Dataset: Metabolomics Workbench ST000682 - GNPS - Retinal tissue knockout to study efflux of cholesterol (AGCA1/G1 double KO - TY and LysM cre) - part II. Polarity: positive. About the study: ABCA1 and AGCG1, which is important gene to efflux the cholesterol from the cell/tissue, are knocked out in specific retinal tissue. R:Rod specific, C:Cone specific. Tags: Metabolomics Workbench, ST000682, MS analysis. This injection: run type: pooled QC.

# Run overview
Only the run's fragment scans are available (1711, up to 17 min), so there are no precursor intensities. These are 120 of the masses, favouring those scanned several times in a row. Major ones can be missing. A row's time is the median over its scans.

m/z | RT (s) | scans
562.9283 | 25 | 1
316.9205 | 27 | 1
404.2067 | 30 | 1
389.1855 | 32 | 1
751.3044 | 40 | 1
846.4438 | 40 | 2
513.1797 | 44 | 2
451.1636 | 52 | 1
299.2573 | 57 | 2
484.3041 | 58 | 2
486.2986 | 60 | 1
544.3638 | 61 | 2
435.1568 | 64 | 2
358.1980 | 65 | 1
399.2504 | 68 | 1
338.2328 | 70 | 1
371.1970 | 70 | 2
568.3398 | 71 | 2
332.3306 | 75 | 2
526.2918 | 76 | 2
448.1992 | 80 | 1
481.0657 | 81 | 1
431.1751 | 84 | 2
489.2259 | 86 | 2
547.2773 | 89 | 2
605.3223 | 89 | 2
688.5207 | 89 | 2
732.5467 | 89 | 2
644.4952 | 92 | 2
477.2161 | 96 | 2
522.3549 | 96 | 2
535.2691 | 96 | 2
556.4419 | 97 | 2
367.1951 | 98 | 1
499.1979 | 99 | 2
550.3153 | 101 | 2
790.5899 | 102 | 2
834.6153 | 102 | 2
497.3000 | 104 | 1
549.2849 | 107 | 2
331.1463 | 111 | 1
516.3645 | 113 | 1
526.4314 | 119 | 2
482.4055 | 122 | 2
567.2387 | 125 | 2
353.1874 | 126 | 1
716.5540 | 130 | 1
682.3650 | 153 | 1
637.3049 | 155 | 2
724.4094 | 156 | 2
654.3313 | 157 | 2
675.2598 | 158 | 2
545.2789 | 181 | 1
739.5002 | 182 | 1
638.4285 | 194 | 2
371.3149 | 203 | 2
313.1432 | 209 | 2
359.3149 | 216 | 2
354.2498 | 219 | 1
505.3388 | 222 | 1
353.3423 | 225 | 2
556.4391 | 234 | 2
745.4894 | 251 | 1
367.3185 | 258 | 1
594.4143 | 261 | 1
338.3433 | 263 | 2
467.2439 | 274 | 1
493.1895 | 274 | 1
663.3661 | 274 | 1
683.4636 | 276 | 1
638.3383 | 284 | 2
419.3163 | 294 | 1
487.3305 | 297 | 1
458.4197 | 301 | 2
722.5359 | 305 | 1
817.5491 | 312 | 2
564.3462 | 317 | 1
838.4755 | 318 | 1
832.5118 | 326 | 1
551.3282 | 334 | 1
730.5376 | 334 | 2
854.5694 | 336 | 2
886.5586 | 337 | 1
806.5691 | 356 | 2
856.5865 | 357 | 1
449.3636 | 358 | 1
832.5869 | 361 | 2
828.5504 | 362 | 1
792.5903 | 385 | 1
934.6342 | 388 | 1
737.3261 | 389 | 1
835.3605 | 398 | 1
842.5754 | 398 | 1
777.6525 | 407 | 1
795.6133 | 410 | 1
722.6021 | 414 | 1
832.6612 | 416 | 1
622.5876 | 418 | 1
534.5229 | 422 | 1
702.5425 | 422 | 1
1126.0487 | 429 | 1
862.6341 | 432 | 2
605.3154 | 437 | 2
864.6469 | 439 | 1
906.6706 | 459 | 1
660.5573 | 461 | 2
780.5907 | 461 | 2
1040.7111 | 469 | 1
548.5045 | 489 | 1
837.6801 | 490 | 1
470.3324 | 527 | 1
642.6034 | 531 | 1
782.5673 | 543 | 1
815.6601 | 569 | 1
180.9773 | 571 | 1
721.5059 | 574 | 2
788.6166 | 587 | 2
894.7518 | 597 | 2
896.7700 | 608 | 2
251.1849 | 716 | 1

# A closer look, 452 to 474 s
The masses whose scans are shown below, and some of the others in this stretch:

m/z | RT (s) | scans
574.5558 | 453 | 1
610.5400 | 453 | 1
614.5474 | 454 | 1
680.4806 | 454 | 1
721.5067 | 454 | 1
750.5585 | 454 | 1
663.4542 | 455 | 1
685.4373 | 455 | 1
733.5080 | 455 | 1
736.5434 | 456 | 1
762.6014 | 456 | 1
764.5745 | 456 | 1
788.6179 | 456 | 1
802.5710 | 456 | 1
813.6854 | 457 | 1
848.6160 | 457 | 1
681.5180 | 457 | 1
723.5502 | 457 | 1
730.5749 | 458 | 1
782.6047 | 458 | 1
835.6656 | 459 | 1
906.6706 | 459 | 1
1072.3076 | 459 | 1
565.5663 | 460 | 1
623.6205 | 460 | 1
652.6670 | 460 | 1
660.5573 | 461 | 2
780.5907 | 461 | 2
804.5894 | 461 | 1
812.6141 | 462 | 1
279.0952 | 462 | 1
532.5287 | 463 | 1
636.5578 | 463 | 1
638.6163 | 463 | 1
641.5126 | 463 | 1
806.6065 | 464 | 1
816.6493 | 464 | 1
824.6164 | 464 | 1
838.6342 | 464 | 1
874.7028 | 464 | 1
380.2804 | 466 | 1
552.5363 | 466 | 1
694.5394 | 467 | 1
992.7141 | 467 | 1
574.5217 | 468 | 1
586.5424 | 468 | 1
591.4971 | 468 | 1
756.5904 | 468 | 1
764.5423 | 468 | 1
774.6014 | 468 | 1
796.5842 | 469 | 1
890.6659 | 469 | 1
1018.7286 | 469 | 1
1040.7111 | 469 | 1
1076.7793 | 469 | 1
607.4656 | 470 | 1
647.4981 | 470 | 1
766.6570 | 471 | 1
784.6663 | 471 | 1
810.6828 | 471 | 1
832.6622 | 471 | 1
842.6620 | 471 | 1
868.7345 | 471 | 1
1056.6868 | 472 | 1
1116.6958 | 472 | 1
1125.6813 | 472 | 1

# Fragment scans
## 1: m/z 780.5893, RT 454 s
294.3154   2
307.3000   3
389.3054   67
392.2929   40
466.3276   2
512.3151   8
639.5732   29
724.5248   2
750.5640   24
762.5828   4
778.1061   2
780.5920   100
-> A weak lead: PE O-40:5, C45H82NO7P, [M+H]+.
Fragment ions:
  307.3000 C21H39O+
  389.3054 C25H41O3+
  512.3151 C27H47NO6P+
  639.5732 C43H75O3+
  762.5828 C45H81NO6P+ (H2O lost)
  780.5920 C45H83NO7P+ precursor

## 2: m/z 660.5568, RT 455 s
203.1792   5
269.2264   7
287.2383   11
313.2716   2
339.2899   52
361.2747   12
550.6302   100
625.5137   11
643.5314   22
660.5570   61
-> Fragments are those of a diacylglycerol. Mass fits DG 18:1_20:4, C41H70O5, as [M+NH4]+. Chain lengths come from the fragments; sn-positions and double-bond positions are open.
Fragment ions:
  203.1792 C15H23+
  269.2264 C20H29+
  287.2383 C20H31O+
  339.2899 C21H39O3+
  361.2747 C23H37O3+
  643.5314 C41H71O5+ (NH3 lost)
  660.5570 C41H74NO5+ precursor

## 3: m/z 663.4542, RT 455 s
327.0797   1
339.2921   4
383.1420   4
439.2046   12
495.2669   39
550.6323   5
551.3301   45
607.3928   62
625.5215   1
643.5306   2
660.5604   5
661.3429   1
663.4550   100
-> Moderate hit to Tris(2,4-di-tert-butylphenyl)phosphate, CC(C)(C)c1ccc(OP(=O)(Oc2ccc(C(C)(C)C)cc2C(C)(C)C)Oc2ccc(C(C)(C)C)cc2C(C)(C)C)c(C(C)(C)C)c1; C42H63O4P as [M+H]+. The formula is firmer than the structure. (Organic phosphoric acids and derivatives).
Fragment ions:
  383.1420 C22H24O4P+
  439.2046 C26H32O4P+
  495.2669 C30H40O4P+
  551.3301 C34H48O4P+
  607.3928 C38H56O4P+ (C4H8 lost)
  663.4550 C42H64O4P+ precursor

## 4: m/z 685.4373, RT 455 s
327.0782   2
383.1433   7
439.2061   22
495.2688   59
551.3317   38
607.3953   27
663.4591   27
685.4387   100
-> Elutes with scan 3, and together they fit one molecule, C42H63O4P, as [M+H]+ there and [M+Na]+ here. Tentatively Tris(2,4-di-tert-butylphenyl)phosphate, CC(C)(C)c1ccc(OP(=O)(Oc2ccc(C(C)(C)C)cc2C(C)(C)C)Oc2ccc(C(C)(C)C)cc2C(C)(C)C)c(C(C)(C)C)c1 (C42H63O4P, [M+Na]+). Likely class: Organic phosphoric acids and derivatives.
Fragment ions:
  383.1433 C22H24O4P+
  439.2061 C26H32O4P+
  495.2688 C30H40O4P+
  551.3317 C34H48O4P+
  607.3953 C38H56O4P+ (C4H7Na lost)
  685.4387 C42H63NaO4P+ precursor
Structure candidates for C42H63O4P [M+Na]+, most likely first:
  0.63 Tris(2,4-di-tert-butylphenyl)phosphate, CC(C)(C)c1ccc(OP(=O)(Oc2ccc(C(C)(C)C)cc2C(C)(C)C)Oc2ccc(C(C)(C)C)cc2C(C)(C)C)c(C(C)(C)C)c1
  0.05 tris(3,5-ditert-butylphenyl) phosphate, CC(C)(C)c1cc(OP(=O)(Oc2cc(C(C)(C)C)cc(C(C)(C)C)c2)Oc2cc(C(C)(C)C)cc(C(C)(C)C)c2)cc(C(C)(C)C)c1
  0.32 something else

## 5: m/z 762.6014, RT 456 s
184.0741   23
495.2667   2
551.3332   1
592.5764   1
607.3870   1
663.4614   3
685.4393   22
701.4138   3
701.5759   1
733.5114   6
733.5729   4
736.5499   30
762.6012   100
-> phosphatidylcholine; PC 34:0; C42H84NO8P; [M+H]+.
Fragment ions:
  184.0741 C5H15NO4P+
  733.5729 C41H82O8P+ (CH3N lost)
  762.6012 C42H85NO8P+ precursor

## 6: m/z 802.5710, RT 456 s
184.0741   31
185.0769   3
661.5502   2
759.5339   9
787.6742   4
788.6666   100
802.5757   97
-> Comes out with scan 1, and together they fit one molecule, C45H82NO7P, as [M+H]+ there and [M+Na]+ here. The ion is then C45H82NNaO7P+.

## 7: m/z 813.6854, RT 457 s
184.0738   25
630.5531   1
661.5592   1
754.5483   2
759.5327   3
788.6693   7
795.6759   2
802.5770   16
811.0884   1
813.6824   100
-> Level 3: SM 42:2;O2 | C47H93N2O6P | [M+H]+. Sum composition; the individual chains are not resolved.
Fragment ions:
  184.0738 C5H15NO4P+
  795.6759 C47H92N2O5P+ (H2O lost)
  813.6824 C47H94N2O6P+ precursor

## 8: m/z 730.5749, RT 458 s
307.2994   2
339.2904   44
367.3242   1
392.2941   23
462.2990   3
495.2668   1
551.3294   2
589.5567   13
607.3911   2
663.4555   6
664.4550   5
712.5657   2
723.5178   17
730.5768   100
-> A weak lead: PE O-36:2, C41H80NO7P, [M+H]+.
Fragment ions:
  307.2994 C21H39O+
  339.2904 C21H39O3+
  462.2990 C23H45NO6P+
  589.5567 C39H73O3+
  730.5768 C41H81NO7P+ precursor

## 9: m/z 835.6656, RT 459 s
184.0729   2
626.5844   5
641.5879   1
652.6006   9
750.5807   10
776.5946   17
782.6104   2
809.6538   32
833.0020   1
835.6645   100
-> Elutes with scan 7, and together they fit one molecule, C47H93N2O6P, as [M+H]+ there and [M+Na]+ here. So this ion is probably C47H93N2NaO6P+.
Fragment ions:
  750.5807 C42H82NNaO6P+ (C5H11N lost)
  776.5946 C44H84NNaO6P+ (C3H9N lost)
  835.6645 C47H93N2NaO6P+ precursor

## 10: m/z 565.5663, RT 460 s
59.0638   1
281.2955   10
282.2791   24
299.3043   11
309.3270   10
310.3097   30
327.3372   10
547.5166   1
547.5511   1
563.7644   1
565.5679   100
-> [M+H]+ of C36H72N2O2; probably N-[2-(hexadecanoylamino)ethyl]octadecanamide, CCCCCCCCCCCCCCCCCC(=O)NCCNC(=O)CCCCCCCCCCCCCCC or a near isomer. Likely class: Fatty Acyls.
Fragment ions:
  281.2955 C18H37N2+
  282.2791 C18H36NO+
  299.3043 C18H39N2O+
  309.3270 C20H41N2+
  310.3097 C20H40NO+
  327.3372 C20H43N2O+
  565.5679 C36H73N2O2+ precursor

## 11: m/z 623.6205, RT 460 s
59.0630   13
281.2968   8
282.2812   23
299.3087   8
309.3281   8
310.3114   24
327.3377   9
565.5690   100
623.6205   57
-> Tentative formulas, best first: C43H79N2+, score 0.08.

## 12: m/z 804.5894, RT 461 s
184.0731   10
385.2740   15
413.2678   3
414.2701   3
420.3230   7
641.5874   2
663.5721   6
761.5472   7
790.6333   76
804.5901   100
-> Tentative composition C45H84NNaO7P+. A better scan would help confirm this.

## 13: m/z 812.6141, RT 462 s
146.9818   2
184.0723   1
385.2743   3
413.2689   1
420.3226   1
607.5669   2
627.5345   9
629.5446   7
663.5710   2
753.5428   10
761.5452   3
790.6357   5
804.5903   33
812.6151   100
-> The ion is C44H88NNaO8P+.

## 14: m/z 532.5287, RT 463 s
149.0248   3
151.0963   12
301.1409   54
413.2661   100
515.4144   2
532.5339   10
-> Tentative composition C32H70NO4+. A better scan would help confirm this. Some main peaks are unassigned, so the spectrum may be mixed.

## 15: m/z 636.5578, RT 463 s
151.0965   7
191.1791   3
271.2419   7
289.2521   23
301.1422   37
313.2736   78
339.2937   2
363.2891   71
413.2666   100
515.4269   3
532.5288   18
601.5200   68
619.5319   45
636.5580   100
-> Lipid: DG 16:0_20:3 (C39H70O5, [M+NH4]+).
Fragment ions:
  151.0965 C6H15O4+
  271.2419 C20H31+
  289.2521 C20H33O+
  313.2736 C19H37O3+
  363.2891 C23H39O3+
  601.5200 C39H69O4+ (H2O + NH3 lost)
  619.5319 C39H71O5+ (NH3 lost)
  636.5580 C39H74NO5+ precursor

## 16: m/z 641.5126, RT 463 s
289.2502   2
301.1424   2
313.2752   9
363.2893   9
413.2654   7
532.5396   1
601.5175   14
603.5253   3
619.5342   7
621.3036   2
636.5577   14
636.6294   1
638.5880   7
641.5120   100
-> Comes out with scan 15, and together they fit one molecule, C39H70O5, as [M+NH4]+ there and [M+Na]+ here. The ion is then C39H70NaO5+.
Fragment ions:
  289.2502 C18H34NaO+
  313.2752 C19H37O3+
  413.2654 C24H38NaO4+
  641.5120 C39H70NaO5+ precursor

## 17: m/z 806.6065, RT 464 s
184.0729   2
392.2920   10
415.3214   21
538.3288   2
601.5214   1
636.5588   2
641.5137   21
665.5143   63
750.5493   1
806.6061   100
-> Tentative composition C47H85NO7P+. Likely class: Glycerophospholipids.
Fragment ions:
  392.2920 C20H43NO4P+
  415.3214 C27H43O3+
  665.5143 C39H72NO5P+•
  806.6061 C47H85NO7P+ precursor

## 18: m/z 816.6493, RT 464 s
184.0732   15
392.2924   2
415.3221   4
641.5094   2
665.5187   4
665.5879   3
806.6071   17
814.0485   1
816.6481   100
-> PC 38:1, C46H90NO8P, [M+H]+; phosphatidylcholine by its class-specific fragments.
Fragment ions:
  184.0732 C5H15NO4P+
  392.2924 C20H43NO4P+
  415.3221 C27H43O3+
  641.5094 C34H74O8P+
  816.6481 C46H91NO8P+ precursor

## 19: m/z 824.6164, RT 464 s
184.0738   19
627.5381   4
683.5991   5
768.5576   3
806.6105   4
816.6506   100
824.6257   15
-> Tentative composition C47H87NO8P+. Some main peaks are unassigned, so the spectrum may be mixed.

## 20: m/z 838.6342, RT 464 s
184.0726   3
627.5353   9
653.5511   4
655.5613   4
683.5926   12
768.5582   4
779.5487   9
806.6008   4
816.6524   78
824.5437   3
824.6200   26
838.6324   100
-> Appears at about the same time as scan 18, and together they fit one molecule, C46H90NO8P, as [M+H]+ there and [M+Na]+ here. So this ion is probably C46H90NNaO8P+.

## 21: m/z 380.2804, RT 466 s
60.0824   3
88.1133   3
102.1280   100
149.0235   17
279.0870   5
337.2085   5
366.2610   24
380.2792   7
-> By mass alone: 102.1280 C6H16N+. Tentative formulas, best first: C22H38NO4+, score 0.29.

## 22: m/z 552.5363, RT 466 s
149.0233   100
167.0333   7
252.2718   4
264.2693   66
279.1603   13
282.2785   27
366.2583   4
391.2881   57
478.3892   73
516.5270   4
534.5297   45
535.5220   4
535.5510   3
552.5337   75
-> ceramide; Cer 18:1;O2/17:0; C35H69NO3; [M+H]+.
Fragment ions:
  264.2693 C18H34N+
  282.2785 C18H36NO+
  552.5337 C35H70NO3+ precursor

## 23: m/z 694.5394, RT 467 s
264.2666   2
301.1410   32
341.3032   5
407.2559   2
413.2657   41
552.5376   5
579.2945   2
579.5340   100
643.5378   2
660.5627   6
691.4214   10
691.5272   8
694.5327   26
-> The ion is C37H77NO8P+.

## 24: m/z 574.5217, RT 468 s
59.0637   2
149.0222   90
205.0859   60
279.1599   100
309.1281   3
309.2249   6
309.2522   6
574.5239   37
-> Elutes with scan 22, and together they fit one molecule, C35H69NO3, as [M+H]+ there and [M+Na]+ here. The ion is then C35H69NNaO3+.

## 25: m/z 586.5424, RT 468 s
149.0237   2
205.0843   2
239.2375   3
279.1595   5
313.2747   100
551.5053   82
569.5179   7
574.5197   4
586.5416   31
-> DG 16:0_16:0, C35H68O5, [M+NH4]+; diacylglycerol by its class-specific fragments.
Fragment ions:
  313.2747 C19H37O3+
  551.5053 C35H67O4+ (H2O + NH3 lost)
  569.5179 C35H69O5+ (NH3 lost)
  586.5416 C35H72NO5+ precursor

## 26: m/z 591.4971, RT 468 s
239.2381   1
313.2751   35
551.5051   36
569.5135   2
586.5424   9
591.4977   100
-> Comes out with scan 25, and together they fit one molecule, C35H68O5, as [M+NH4]+ there and [M+Na]+ here. That would make the ion C35H68NaO5+.
Fragment ions:
  313.2751 C19H37O3+
  591.4977 C35H68NaO5+ precursor

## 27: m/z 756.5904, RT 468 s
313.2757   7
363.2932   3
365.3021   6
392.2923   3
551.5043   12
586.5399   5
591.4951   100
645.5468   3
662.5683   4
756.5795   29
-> Tentative composition C43H83NO7P+.
Fragment ions:
  313.2757 C19H37O3+
  551.5043 C35H67O4+

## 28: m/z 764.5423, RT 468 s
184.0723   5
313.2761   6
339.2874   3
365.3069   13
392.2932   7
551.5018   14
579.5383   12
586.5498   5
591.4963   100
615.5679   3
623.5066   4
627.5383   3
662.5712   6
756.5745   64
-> Tentative composition C40H79NO10P+. Likely class: Glycerophospholipids.
Fragment ions:
  184.0723 C5H15NO4P+
  365.3069 C23H41O3+
  551.5018 C35H67O4+
  579.5383 C37H71O4+
  591.4963 C37H67O5+

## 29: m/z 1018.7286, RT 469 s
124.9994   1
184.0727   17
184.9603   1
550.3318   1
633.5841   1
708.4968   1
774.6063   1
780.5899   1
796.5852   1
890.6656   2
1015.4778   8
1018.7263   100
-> Probably PC 54:12, C62H100NO8P, as [M+H]+.
Fragment ions:
  124.9994 C2H6O4P+
  184.0727 C5H15NO4P+
  633.5841 C41H77O4+
  1018.7263 C62H101NO8P+ precursor

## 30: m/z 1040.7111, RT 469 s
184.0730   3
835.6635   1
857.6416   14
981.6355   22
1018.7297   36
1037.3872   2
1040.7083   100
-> Elutes with scan 29, and together they fit one molecule, C62H100NO8P, as [M+H]+ there and [M+Na]+ here. So this ion is probably C62H100NNaO8P+.

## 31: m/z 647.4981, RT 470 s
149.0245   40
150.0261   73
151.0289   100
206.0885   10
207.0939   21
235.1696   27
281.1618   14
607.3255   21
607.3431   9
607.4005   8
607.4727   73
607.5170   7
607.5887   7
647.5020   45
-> Tentative composition C41H68NaO4+. Another ion of the same compound would help confirm this. Some main peaks are unassigned, so the spectrum may be mixed.

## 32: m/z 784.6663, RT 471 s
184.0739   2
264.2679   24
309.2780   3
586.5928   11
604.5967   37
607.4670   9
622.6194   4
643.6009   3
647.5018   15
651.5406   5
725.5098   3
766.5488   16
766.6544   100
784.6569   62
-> Tentative: HexCer 18:1;O2/22:0 (C46H89NO8, [M+H]+). Double-bond positions are not determined. (hexosylceramide).
Fragment ions:
  264.2679 C18H34N+
  604.5967 C44H76+•
  643.6009 C43H79O3+
  766.6544 C46H88NO7+ (H2O lost)

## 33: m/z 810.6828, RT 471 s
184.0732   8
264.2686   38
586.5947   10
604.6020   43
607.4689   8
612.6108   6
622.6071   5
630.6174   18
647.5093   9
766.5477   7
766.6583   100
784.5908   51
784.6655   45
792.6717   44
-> Level 3: HexCer 18:1;O2/24:1 | C48H91NO8 | [M+H]+. Double-bond positions are not determined.
Fragment ions:
  264.2686 C18H34N+
  586.5947 C40H76NO+
  604.6020 C40H78NO2+
  612.6108 C42H78NO+
  630.6174 C42H80NO2+
  766.6583 C46H88NO7+ (C2H4O lost)
  784.6655 C46H90NO8+ (C2H2 lost)
  792.6717 C48H90NO7+ (H2O lost)

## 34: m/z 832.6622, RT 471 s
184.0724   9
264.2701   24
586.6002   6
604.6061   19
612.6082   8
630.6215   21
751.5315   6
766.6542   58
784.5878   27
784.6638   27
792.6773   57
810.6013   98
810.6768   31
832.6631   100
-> Elutes with scan 33, and together they fit one molecule, C48H91NO8, as [M+H]+ there and [M+Na]+ here. The ion is then C48H91NNaO8+.

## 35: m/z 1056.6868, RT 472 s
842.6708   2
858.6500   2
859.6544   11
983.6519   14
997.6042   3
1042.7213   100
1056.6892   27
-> Comes out with scan 29, and together they fit one molecule, C62H100NO8P, as [M+H]+ there and [M+K]+ here. That would make the ion C62H100KNO8P+.

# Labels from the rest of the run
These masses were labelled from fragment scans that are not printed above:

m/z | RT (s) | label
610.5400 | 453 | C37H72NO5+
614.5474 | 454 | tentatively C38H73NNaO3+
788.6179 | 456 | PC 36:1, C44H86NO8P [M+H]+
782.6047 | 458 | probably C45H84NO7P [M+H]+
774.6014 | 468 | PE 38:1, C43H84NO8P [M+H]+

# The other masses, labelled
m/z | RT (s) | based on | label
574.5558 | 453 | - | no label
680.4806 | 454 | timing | probably [M+NH4]+ of the molecule that gives 663.4542 (tentatively Tris(2,4-di-tert-butylphenyl)phosphate or an isomer), usually a lab contaminant
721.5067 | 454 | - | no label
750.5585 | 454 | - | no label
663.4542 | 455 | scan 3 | tentatively Tris(2,4-di-tert-butylphenyl)phosphate or an isomer, C42H63O4P [M+H]+, usually a lab contaminant
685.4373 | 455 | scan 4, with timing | probably [M+Na]+ of the molecule that gives 663.4542 (tentatively Tris(2,4-di-tert-butylphenyl)phosphate or an isomer), usually a lab contaminant
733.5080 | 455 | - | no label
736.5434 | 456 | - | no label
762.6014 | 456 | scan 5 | PC 34:0, C42H84NO8P [M+H]+
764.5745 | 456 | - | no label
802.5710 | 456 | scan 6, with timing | probably [M+Na]+ of the molecule that gives 780.5907 (tentatively PE O-40:5)
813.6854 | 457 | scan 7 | SM 42:2;O2, C47H93N2O6P [M+H]+
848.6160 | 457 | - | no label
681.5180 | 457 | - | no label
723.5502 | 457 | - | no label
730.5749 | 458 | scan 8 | tentatively PE O-36:2, C41H80NO7P [M+H]+
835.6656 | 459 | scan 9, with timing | probably [M+Na]+ of the molecule that gives 813.6854 (SM 42:2;O2)
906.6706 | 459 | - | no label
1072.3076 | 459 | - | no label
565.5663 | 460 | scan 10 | likely N-[2-(hexadecanoylamino)ethyl]octadecanamide or an isomer, C36H72N2O2 [M+H]+, usually a lab contaminant
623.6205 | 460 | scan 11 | no label
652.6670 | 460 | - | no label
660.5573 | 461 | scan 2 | DG 18:1_20:4, C41H70O5 [M+NH4]+
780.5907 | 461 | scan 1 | tentatively PE O-40:5, C45H82NO7P [M+H]+
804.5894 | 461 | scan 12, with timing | probably [M+Na]+ of the molecule that gives 782.6047 (C45H84NO7P)
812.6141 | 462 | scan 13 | probably C44H88NNaO8P+
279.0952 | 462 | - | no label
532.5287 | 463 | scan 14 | tentatively C32H70NO4+ (the spectrum may be mixed)
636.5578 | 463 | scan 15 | DG 16:0_20:3, C39H70O5 [M+NH4]+
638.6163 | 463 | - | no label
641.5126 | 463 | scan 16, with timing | probably [M+Na]+ of the molecule that gives 636.5578 (DG 16:0_20:3)
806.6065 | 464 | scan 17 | tentatively C47H85NO7P+
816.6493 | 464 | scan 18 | PC 38:1, C46H90NO8P [M+H]+
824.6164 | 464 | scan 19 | tentatively C47H87NO8P+ (the spectrum may be mixed)
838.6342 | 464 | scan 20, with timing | probably [M+Na]+ of the molecule that gives 816.6493 (PC 38:1)
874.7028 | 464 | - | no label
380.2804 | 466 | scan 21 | no label
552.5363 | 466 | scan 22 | Cer 18:1;O2/17:0, C35H69NO3 [M+H]+
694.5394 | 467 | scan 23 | probably C37H77NO8P+
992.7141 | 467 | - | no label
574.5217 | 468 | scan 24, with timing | probably [M+Na]+ of the molecule that gives 552.5363 (Cer 18:1;O2/17:0)
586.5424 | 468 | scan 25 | DG 16:0_16:0, C35H68O5 [M+NH4]+
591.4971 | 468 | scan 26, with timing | probably [M+Na]+ of the molecule that gives 586.5424 (DG 16:0_16:0)
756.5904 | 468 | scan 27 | tentatively C43H83NO7P+
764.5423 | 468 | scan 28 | tentatively C40H79NO10P+
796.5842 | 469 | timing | probably [M+Na]+ of the molecule that gives 774.6014 (PE 38:1)
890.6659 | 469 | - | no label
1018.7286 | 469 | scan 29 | likely PC 54:12, C62H100NO8P [M+H]+
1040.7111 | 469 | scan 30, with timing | probably [M+Na]+ of the molecule that gives 1018.7286 (likely PC 54:12)
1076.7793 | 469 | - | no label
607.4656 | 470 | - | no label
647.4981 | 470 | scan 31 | tentatively C41H68NaO4+ (the spectrum may be mixed)
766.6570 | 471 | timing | probably [M+H-H2O]+ of the molecule that gives 784.6663 (tentatively HexCer 18:1;O2/22:0 or an isomer)
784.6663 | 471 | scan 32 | tentatively HexCer 18:1;O2/22:0 or an isomer, C46H89NO8 [M+H]+
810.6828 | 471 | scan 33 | HexCer 18:1;O2/24:1, C48H91NO8 [M+H]+
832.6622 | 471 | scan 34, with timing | probably [M+Na]+ of the molecule that gives 810.6828 (HexCer 18:1;O2/24:1)
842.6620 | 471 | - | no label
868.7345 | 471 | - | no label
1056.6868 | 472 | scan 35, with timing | probably [M+K]+ of the molecule that gives 1018.7286 (likely PC 54:12)
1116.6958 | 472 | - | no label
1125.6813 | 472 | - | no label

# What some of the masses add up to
- At 455 s, 3 masses probably come from one molecule, tentatively Tris(2,4-di-tert-butylphenyl)phosphate or an isomer (C42H63O4P), usually a lab contaminant: 663.4542 [M+H]+, 685.4373 [M+Na]+ and 680.4806 [M+NH4]+.
- At 457 s, 2 masses probably come from one molecule, SM 42:2;O2 (C47H93N2O6P): 813.6854 [M+H]+ and 835.6656 [M+Na]+.
- At 458 s, 2 masses probably come from one molecule, C45H84NO7P: 782.6047 [M+H]+ and 804.5894 [M+Na]+.
- At 461 s, 2 masses probably come from one molecule, tentatively PE O-40:5 (C45H82NO7P): 780.5907 [M+H]+ and 802.5710 [M+Na]+.
- At 463 s, 2 masses probably come from one molecule, DG 16:0_20:3 (C39H70O5): 636.5578 [M+NH4]+ and 641.5126 [M+Na]+.
- At 464 s, 2 masses probably come from one molecule, PC 38:1 (C46H90NO8P): 816.6493 [M+H]+ and 838.6342 [M+Na]+.
- At 466 s, 2 masses probably come from one molecule, Cer 18:1;O2/17:0 (C35H69NO3): 552.5363 [M+H]+ and 574.5217 [M+Na]+.
- At 468 s, 2 masses probably come from one molecule, DG 16:0_16:0 (C35H68O5): 586.5424 [M+NH4]+ and 591.4971 [M+Na]+.
- At 468 s, 2 masses probably come from one molecule, PE 38:1 (C43H84NO8P): 774.6014 [M+H]+ and 796.5842 [M+Na]+.
- At 469 s, 3 masses probably come from one molecule, likely PC 54:12 (C62H100NO8P): 1018.7286 [M+H]+, 1040.7111 [M+Na]+ and 1056.6868 [M+K]+.
- At 471 s, 2 masses probably come from one molecule, tentatively HexCer 18:1;O2/22:0 or an isomer (C46H89NO8): 784.6663 [M+H]+ and 766.6570 [M+H-H2O]+.
- At 471 s, 2 masses probably come from one molecule, HexCer 18:1;O2/24:1 (C48H91NO8): 810.6828 [M+H]+ and 832.6622 [M+Na]+.